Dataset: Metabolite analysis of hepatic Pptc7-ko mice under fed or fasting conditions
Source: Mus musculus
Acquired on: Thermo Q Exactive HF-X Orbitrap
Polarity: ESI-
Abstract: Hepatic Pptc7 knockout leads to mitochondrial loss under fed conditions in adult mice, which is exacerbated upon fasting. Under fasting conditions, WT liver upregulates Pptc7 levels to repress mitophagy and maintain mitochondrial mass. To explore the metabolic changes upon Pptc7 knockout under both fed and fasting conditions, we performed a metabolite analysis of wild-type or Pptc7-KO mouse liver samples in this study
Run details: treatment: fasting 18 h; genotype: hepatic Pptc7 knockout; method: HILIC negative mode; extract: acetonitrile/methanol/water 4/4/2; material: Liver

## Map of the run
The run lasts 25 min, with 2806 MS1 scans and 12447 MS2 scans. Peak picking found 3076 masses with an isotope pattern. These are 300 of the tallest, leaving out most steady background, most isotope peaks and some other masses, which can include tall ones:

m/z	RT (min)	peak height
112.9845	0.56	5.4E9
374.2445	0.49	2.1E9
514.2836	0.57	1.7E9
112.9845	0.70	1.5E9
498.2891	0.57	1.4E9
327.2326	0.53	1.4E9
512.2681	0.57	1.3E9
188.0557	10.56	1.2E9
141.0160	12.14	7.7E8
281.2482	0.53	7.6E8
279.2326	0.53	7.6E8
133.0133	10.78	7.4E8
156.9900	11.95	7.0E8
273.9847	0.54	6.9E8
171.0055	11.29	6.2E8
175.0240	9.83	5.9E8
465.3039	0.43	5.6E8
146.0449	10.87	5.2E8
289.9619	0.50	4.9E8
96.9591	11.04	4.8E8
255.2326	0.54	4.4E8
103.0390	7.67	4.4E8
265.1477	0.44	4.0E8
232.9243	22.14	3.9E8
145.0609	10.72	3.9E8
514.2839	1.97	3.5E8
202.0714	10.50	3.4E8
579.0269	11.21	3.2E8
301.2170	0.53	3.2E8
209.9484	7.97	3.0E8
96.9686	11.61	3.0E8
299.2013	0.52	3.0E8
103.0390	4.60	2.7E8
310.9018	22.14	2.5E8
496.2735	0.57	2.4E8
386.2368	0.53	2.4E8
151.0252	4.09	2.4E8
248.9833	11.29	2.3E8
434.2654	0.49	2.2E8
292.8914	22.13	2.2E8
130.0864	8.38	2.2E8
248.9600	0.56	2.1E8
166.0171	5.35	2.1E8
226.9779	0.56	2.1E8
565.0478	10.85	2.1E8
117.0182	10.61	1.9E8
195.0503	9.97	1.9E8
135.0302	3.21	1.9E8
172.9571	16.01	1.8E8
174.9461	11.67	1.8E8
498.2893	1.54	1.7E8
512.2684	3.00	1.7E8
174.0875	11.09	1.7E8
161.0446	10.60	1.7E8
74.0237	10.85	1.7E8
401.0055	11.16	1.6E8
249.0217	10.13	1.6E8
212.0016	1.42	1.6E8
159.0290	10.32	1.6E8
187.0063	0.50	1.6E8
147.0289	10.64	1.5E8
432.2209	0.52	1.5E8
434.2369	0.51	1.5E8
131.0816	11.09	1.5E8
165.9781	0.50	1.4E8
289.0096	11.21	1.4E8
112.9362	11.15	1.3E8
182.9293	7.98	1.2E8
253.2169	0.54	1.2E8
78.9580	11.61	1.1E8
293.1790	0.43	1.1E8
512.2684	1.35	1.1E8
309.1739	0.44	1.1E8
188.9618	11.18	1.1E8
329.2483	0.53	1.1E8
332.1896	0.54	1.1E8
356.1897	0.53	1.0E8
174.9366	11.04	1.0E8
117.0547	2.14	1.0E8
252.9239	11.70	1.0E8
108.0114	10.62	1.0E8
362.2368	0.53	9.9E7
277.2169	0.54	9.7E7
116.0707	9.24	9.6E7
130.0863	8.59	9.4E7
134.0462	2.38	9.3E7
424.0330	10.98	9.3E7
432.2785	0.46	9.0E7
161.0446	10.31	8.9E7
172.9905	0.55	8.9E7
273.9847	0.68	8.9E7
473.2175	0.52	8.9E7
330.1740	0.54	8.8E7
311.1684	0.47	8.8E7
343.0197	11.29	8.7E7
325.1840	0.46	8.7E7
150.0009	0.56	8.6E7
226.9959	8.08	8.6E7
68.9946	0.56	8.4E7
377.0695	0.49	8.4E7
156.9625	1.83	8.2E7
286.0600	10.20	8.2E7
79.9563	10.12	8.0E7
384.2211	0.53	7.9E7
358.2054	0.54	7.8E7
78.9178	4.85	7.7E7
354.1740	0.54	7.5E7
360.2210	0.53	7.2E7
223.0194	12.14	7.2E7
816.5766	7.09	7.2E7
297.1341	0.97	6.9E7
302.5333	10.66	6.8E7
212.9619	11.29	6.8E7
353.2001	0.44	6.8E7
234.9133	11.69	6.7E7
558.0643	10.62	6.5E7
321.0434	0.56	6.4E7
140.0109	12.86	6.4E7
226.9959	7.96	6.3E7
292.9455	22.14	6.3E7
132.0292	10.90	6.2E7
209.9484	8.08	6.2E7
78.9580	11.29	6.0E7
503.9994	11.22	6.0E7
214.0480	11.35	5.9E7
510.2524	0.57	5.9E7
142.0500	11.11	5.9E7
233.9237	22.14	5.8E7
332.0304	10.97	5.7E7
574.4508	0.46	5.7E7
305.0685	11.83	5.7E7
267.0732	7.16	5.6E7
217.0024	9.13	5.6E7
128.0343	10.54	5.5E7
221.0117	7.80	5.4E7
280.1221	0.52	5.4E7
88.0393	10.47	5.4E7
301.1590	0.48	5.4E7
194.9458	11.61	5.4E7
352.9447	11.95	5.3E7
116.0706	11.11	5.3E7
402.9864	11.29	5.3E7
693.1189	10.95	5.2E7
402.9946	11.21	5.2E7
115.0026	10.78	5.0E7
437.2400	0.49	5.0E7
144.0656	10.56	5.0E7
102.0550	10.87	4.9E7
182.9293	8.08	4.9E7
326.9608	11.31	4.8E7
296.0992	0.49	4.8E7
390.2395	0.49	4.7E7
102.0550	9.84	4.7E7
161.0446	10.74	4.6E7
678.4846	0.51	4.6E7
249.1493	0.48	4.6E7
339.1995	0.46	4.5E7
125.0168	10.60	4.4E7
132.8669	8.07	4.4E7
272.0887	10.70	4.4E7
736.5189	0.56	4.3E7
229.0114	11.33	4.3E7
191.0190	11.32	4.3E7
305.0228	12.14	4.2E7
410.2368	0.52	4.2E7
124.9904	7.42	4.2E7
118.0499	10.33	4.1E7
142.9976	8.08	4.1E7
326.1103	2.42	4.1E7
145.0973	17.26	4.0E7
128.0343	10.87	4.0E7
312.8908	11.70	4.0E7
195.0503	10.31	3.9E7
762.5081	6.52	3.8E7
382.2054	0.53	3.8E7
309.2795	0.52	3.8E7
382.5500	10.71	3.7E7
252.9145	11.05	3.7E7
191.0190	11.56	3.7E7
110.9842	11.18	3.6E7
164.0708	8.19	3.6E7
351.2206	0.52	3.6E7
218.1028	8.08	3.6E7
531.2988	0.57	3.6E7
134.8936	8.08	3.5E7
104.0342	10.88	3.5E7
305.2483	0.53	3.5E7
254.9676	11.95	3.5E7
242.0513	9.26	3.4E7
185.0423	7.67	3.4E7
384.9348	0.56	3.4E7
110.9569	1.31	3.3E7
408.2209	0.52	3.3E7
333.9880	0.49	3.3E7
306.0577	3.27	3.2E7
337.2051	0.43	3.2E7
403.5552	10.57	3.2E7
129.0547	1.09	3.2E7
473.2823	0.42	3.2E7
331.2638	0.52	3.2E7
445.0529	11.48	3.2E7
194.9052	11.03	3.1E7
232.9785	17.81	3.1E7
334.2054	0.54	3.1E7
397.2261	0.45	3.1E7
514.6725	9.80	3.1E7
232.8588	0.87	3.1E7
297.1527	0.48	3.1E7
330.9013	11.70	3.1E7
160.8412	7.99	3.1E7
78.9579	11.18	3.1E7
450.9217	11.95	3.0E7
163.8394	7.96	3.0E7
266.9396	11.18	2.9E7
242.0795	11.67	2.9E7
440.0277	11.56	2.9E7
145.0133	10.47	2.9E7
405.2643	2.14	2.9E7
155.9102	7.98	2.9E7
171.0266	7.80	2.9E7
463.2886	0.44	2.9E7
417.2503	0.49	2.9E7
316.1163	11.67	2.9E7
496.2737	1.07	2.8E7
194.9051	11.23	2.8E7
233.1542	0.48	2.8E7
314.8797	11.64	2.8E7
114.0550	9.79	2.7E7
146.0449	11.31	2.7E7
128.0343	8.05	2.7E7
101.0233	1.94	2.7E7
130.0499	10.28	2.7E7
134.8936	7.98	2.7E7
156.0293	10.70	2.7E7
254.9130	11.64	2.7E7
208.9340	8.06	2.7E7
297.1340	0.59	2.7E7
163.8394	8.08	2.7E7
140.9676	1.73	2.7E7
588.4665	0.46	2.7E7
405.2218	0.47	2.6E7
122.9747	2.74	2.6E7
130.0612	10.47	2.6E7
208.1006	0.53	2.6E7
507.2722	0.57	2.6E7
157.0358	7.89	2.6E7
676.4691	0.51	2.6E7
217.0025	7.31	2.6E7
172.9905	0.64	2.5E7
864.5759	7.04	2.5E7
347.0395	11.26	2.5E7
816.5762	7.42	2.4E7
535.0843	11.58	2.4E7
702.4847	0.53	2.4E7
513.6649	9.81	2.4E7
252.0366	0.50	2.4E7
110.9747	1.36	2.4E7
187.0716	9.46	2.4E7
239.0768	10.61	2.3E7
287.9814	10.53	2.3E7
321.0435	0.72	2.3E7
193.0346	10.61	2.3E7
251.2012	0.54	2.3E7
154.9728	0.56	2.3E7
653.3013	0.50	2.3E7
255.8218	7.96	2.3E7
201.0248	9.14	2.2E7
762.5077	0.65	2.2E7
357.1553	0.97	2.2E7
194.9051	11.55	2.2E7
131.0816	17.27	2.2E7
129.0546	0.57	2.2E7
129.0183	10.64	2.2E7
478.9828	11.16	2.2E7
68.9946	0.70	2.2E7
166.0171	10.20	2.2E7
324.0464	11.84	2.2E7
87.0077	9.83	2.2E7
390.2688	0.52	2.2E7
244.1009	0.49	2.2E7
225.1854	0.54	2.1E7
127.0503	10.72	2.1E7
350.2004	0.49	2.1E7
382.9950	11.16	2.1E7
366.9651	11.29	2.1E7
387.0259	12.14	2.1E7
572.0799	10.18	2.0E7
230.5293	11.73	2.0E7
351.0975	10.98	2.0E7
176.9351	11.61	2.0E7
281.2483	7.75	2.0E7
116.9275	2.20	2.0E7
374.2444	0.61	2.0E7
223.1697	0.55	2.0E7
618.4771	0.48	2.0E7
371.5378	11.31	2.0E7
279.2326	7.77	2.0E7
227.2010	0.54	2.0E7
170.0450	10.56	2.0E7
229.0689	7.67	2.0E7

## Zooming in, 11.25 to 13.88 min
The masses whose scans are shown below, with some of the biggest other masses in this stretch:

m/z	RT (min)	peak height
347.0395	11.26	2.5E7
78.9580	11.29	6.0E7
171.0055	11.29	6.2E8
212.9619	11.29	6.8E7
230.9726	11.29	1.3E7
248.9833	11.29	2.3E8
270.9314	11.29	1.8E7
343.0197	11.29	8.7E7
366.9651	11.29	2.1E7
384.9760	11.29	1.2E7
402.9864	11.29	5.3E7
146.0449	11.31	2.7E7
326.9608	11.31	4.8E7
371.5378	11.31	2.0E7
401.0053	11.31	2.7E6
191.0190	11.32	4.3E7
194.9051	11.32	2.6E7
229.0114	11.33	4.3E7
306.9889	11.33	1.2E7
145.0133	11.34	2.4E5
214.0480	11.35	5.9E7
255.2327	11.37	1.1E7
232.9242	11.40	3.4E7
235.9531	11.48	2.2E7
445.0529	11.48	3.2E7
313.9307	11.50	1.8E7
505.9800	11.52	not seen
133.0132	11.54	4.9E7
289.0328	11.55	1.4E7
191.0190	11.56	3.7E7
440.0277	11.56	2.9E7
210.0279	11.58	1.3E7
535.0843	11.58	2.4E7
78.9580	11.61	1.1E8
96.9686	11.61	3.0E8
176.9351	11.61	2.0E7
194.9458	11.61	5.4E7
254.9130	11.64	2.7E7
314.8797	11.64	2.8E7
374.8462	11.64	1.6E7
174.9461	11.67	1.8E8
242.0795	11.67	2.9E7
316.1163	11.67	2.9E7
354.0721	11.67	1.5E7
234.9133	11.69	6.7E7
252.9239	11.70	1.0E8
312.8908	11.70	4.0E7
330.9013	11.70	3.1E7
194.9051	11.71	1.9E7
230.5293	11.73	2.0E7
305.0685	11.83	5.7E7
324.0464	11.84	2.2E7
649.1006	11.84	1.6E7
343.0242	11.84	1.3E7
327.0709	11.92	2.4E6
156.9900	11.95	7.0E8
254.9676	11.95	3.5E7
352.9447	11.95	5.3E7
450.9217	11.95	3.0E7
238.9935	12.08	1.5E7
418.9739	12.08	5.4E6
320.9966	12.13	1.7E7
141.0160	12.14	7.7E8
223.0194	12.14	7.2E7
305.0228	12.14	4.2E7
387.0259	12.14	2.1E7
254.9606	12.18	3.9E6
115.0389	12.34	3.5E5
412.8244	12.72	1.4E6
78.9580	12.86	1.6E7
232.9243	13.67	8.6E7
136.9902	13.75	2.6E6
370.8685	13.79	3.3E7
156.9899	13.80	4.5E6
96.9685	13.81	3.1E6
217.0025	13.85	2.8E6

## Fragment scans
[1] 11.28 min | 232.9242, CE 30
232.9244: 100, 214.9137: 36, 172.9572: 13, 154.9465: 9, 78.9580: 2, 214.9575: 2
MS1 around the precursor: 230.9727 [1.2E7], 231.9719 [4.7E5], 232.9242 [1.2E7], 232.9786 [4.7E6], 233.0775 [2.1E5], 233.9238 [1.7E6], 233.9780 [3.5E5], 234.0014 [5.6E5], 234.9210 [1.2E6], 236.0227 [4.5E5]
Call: Reads as inorganic or metal-containing ion. Estimated probability 0.80.

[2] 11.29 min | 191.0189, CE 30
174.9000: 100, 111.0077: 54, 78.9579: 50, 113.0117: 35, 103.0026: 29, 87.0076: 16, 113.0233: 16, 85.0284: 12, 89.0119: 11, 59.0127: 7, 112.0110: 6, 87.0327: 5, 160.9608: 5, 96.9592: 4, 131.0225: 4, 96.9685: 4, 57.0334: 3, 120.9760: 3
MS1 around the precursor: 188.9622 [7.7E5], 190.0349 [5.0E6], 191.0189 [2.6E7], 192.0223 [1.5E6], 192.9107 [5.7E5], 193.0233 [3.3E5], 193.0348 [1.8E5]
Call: Ion formula C6H7O7-; adduct and structure open. Some main peaks are unassigned, so the spectrum may be mixed.

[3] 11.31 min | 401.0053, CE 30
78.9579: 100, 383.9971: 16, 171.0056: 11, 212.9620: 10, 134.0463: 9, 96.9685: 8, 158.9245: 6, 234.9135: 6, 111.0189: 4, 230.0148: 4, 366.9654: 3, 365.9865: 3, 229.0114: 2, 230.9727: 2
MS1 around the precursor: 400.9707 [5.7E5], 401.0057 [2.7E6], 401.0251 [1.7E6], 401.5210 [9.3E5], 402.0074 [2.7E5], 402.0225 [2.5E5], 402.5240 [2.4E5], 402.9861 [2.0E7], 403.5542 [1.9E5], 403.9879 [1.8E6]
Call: Reads as inorganic or metal-containing ion. Estimated probability 0.80.

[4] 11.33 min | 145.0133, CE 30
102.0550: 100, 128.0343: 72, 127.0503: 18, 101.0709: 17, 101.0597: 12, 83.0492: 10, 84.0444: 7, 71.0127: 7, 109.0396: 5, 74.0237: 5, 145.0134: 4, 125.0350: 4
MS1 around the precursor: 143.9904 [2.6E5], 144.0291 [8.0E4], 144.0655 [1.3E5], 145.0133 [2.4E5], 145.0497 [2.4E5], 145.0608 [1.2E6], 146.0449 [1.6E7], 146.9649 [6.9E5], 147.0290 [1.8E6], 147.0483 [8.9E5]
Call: No annotation. The spectrum may be mixed.

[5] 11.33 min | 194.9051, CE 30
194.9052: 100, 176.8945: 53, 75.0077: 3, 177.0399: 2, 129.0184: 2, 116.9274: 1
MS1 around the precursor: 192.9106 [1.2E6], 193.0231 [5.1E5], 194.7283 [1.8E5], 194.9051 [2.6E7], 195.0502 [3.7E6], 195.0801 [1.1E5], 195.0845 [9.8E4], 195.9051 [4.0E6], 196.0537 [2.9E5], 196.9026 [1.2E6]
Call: Reads as inorganic or metal-containing ion. A better scan would help confirm this. Estimated probability 0.78.

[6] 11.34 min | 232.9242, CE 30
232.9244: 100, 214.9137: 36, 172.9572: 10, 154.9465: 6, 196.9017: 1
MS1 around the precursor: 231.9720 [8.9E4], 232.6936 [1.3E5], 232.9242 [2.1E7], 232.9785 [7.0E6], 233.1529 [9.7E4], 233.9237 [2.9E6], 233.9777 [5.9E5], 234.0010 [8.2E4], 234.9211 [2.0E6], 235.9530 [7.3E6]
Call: Reads as inorganic or metal-containing ion. Estimated probability 0.80.

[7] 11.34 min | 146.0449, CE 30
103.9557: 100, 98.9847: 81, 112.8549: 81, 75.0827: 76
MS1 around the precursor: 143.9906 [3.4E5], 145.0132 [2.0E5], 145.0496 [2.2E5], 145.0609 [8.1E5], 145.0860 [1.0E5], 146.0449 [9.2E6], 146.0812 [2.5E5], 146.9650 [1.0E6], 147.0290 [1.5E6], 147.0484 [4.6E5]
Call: Ion formula C5H8NO4-; adduct and structure open. A better scan would help confirm this. Some main peaks are unassigned, so the spectrum may be mixed.

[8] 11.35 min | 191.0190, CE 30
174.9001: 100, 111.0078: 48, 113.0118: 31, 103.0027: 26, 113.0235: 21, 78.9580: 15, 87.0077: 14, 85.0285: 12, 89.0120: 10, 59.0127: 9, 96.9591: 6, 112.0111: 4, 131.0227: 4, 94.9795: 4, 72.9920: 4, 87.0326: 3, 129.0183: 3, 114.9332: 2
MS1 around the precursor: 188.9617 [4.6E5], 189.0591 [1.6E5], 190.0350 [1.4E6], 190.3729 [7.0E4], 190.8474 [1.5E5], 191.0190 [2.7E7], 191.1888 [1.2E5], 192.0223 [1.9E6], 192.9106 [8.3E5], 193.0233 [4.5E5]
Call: Ion C6H7O7-, likely [M-H]- of C6H8O7; structure open. Some main peaks are unassigned, so the spectrum may be mixed.

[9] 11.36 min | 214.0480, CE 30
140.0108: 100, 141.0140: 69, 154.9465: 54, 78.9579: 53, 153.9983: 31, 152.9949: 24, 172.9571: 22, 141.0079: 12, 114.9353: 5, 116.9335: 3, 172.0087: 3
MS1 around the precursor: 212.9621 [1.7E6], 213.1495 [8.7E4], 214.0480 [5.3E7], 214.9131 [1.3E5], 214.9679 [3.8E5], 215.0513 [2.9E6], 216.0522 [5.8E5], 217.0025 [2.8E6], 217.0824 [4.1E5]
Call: Ion formula probably C5H13NO6P-.

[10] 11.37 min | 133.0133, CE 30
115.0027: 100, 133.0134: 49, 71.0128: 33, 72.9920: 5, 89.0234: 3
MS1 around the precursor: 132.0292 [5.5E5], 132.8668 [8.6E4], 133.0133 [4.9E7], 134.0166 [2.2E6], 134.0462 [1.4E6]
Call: Tentatively Malic acid, O=C(O)CC(O)C(=O)O (C4H6O5, [M-H]-). Estimated probability 0.55. Likely class: Hydroxy acids and derivatives.
Chance of each structure for C4H6O5 [M-H]-:
  Malic acid, O=C(O)CC(O)C(=O)O, p=55%
  2,3-dihydroxy-4-oxobutanoic acid, O=CC(O)C(O)C(=O)O, p=3%
  something else, p=42%
Annotated peaks:
  133.0134: C4H5O5- (precursor)
  115.0027: C4H3O4- (H2O lost)
  72.9920: C2HO3- (C2H4O2 lost)
  71.0128: C3H3O2- (CH2O3 lost)

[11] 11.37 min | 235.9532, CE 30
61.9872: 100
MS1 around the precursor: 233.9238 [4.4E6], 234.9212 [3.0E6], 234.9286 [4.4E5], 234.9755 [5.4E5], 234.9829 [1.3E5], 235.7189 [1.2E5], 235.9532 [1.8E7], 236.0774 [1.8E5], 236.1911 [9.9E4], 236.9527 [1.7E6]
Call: Reads as inorganic or metal-containing ion. A better scan would help confirm this. Estimated probability 0.78.

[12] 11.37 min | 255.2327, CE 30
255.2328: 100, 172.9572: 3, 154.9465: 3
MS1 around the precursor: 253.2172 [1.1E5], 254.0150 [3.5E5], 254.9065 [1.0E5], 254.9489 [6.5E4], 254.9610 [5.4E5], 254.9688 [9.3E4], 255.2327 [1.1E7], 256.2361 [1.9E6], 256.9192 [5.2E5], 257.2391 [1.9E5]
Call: Ion formula probably C16H31O2-.

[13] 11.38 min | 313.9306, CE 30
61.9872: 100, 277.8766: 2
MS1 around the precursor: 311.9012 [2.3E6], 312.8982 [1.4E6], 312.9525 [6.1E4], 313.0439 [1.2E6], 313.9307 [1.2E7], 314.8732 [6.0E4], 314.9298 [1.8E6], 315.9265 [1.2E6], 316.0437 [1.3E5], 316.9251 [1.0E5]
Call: Reads as inorganic or metal-containing ion. Estimated probability 0.80.

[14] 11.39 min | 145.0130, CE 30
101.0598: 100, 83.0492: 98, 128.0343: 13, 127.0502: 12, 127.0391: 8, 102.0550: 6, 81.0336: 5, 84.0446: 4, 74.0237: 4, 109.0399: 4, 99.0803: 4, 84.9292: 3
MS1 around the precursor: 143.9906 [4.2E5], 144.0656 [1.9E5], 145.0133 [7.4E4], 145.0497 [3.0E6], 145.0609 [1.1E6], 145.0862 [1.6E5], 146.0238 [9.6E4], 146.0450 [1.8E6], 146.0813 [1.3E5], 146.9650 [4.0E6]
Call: Ion formula C5H5O5-; adduct and structure open. Some main peaks are unassigned, so the spectrum may be mixed. The spectrum may be mixed.

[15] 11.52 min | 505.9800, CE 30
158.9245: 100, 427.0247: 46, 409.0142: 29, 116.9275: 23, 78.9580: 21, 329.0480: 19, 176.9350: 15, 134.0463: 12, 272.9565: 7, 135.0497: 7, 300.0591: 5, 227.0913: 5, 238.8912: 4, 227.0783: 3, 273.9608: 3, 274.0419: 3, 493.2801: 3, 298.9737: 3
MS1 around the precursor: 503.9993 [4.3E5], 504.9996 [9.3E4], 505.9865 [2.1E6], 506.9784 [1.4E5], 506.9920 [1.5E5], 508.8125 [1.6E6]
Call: Ion formula probably C10H14N5O13P2S-.

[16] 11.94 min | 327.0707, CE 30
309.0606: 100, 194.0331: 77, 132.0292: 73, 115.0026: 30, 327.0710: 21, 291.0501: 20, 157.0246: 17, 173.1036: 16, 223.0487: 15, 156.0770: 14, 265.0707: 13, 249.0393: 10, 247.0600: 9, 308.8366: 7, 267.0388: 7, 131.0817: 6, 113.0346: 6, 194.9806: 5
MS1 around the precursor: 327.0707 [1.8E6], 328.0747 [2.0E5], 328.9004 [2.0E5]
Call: Not annotated.

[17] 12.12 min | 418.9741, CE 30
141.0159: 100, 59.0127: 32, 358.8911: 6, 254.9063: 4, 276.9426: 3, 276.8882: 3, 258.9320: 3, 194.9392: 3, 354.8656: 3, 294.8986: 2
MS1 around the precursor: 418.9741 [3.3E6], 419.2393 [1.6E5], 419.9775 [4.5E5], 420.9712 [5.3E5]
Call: Likely salt cluster ion: C10H15O10Na2K2-. Estimated probability 0.90.

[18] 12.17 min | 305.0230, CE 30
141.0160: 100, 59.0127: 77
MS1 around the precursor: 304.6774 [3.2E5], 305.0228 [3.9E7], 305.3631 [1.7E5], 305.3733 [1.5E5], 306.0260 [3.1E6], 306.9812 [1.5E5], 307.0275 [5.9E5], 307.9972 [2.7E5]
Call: Likely salt cluster ion: C8H12O8Na3-. Estimated probability 0.97.

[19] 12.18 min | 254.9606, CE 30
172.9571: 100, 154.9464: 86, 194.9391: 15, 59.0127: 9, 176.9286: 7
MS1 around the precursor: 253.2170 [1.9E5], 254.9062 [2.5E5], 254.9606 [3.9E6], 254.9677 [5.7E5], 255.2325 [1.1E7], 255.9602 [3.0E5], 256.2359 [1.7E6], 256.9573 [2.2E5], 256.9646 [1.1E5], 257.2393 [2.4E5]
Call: Reads as inorganic or metal-containing ion. Estimated probability 0.80. The spectrum may be mixed.

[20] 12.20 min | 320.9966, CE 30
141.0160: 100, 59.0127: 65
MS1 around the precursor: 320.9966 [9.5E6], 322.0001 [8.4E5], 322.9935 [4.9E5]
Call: Likely salt cluster ion: C8H12O8Na2K-. A better scan would help confirm this. Estimated probability 0.95.

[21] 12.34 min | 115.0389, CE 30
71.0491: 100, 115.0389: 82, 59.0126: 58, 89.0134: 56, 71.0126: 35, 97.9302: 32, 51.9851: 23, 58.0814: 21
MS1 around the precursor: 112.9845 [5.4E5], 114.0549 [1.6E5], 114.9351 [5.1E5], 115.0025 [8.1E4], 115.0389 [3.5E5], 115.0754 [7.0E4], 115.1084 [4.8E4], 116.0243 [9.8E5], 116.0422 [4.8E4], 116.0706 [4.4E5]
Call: Neutral losses: CO2 to 71.0491. The spectrum may be mixed.

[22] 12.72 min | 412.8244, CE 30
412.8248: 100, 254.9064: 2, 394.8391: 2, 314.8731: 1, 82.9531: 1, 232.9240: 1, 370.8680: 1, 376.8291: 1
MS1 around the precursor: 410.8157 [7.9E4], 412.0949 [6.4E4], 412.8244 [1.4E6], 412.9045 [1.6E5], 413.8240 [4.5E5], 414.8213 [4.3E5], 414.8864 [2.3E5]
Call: Reads as inorganic or metal-containing ion. Estimated probability 0.80.

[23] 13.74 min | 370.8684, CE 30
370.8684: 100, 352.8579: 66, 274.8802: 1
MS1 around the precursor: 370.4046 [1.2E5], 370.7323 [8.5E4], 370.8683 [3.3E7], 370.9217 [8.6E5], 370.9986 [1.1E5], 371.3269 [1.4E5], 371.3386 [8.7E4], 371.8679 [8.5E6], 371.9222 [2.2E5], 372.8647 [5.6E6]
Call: Reads as inorganic or metal-containing ion. Estimated probability 0.80.

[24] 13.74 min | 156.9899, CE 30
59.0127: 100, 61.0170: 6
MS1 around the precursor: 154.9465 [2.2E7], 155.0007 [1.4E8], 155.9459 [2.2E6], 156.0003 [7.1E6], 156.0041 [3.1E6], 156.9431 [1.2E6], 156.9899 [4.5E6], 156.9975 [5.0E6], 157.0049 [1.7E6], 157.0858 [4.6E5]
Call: Neutral losses: H3PO4 to 59.0127. The spectrum may be mixed.

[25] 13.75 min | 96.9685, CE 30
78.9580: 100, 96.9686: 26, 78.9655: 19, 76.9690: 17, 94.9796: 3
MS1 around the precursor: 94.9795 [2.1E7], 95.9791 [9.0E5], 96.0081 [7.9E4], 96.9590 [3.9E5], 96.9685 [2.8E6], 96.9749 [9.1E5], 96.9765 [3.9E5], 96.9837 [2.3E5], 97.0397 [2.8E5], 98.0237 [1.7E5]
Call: Reads as inorganic or metal-containing ion. Estimated probability 0.80.

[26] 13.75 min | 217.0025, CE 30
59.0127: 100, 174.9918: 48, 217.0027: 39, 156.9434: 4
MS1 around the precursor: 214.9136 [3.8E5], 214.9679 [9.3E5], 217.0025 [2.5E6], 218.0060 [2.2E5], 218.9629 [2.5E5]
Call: Neutral losses: C2H2O to 174.9918. Ranked ion formulas (unconfirmed): C4H11O6P2- 0.40.

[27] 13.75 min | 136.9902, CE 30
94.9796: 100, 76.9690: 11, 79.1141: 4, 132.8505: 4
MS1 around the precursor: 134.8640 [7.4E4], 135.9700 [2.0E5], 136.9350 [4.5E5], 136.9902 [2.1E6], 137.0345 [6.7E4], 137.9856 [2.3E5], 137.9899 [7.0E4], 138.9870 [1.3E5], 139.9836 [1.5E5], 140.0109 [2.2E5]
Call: Ion formula probably C3H5O4S-. Estimated probability 0.52.
Annotated peaks:
  94.9796: CH3O3S- (C2H2O lost)
  76.9690: CHO2S- (C2H4O2 lost)

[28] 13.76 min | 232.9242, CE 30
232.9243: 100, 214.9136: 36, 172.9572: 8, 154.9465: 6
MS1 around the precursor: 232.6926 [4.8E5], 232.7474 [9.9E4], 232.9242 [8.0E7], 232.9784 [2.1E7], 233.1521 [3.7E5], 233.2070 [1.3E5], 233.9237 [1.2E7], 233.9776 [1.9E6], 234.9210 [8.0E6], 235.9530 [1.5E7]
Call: Reads as inorganic or metal-containing ion. Estimated probability 0.80.

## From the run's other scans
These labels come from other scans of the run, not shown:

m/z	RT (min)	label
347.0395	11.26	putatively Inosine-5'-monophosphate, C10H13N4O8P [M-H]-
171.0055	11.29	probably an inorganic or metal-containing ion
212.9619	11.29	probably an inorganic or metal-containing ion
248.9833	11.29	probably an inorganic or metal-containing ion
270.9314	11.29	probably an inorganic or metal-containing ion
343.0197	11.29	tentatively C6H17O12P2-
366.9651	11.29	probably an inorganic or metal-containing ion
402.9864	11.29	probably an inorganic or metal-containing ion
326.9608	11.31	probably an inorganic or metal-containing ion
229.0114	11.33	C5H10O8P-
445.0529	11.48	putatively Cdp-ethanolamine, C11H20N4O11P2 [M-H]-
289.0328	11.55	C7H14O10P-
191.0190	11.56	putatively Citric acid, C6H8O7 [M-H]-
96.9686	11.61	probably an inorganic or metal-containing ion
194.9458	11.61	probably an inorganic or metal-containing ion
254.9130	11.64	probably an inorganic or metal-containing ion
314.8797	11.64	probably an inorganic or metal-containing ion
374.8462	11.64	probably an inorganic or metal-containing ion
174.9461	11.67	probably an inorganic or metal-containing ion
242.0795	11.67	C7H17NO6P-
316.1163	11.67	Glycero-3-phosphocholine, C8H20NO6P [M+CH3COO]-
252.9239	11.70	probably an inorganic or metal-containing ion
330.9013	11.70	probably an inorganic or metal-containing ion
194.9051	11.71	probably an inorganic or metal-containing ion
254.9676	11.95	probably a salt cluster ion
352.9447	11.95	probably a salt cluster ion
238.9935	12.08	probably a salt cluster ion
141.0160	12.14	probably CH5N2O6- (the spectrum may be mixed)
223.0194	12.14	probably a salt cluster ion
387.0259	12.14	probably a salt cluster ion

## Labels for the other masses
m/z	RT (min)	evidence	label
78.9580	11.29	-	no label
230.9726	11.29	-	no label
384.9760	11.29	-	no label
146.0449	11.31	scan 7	probably C5H8NO4- (the spectrum may be mixed)
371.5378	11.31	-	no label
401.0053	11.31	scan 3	probably an inorganic or metal-containing ion
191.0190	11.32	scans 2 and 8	probably C6H8O7 [M-H]- (the spectrum may be mixed)
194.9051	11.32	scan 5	probably an inorganic or metal-containing ion
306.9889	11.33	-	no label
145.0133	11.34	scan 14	probably C5H5O5- (the spectrum may be mixed)
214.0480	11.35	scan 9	tentatively C5H13NO6P-
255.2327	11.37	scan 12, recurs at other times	tentatively C16H31O2- (perhaps background, or a peak's tail)
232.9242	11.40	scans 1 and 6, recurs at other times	probably an inorganic or metal-containing ion (perhaps background, or a peak's tail)
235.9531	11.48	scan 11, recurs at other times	probably an inorganic or metal-containing ion (perhaps background, or a peak's tail)
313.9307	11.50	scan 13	probably an inorganic or metal-containing ion
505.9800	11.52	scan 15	tentatively C10H14N5O13P2S- (not in the survey scan, so doubtful)
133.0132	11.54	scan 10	tentatively Malic acid, C4H6O5 [M-H]-
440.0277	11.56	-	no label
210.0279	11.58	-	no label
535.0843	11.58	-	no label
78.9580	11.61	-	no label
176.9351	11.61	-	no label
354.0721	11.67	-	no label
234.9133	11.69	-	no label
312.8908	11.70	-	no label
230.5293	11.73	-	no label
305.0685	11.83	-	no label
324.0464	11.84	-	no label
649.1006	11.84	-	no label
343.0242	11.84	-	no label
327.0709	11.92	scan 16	no label
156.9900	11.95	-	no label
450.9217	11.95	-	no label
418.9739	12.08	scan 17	probably a salt cluster ion
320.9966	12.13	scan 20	probably a salt cluster ion
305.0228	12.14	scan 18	probably a salt cluster ion
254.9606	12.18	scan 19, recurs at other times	probably an inorganic or metal-containing ion (perhaps background, or a peak's tail)
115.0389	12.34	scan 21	no label
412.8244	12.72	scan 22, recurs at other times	probably an inorganic or metal-containing ion (perhaps background, or a peak's tail)
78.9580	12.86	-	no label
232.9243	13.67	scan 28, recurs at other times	probably an inorganic or metal-containing ion (perhaps background, or a peak's tail)
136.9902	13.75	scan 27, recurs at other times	tentatively C3H5O4S- (perhaps background, or a peak's tail)
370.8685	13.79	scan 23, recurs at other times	probably an inorganic or metal-containing ion (perhaps background, or a peak's tail)
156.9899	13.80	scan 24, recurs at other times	no label (perhaps background, or a peak's tail)
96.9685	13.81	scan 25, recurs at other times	probably an inorganic or metal-containing ion (perhaps background, or a peak's tail)
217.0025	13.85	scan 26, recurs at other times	no label (perhaps background, or a peak's tail)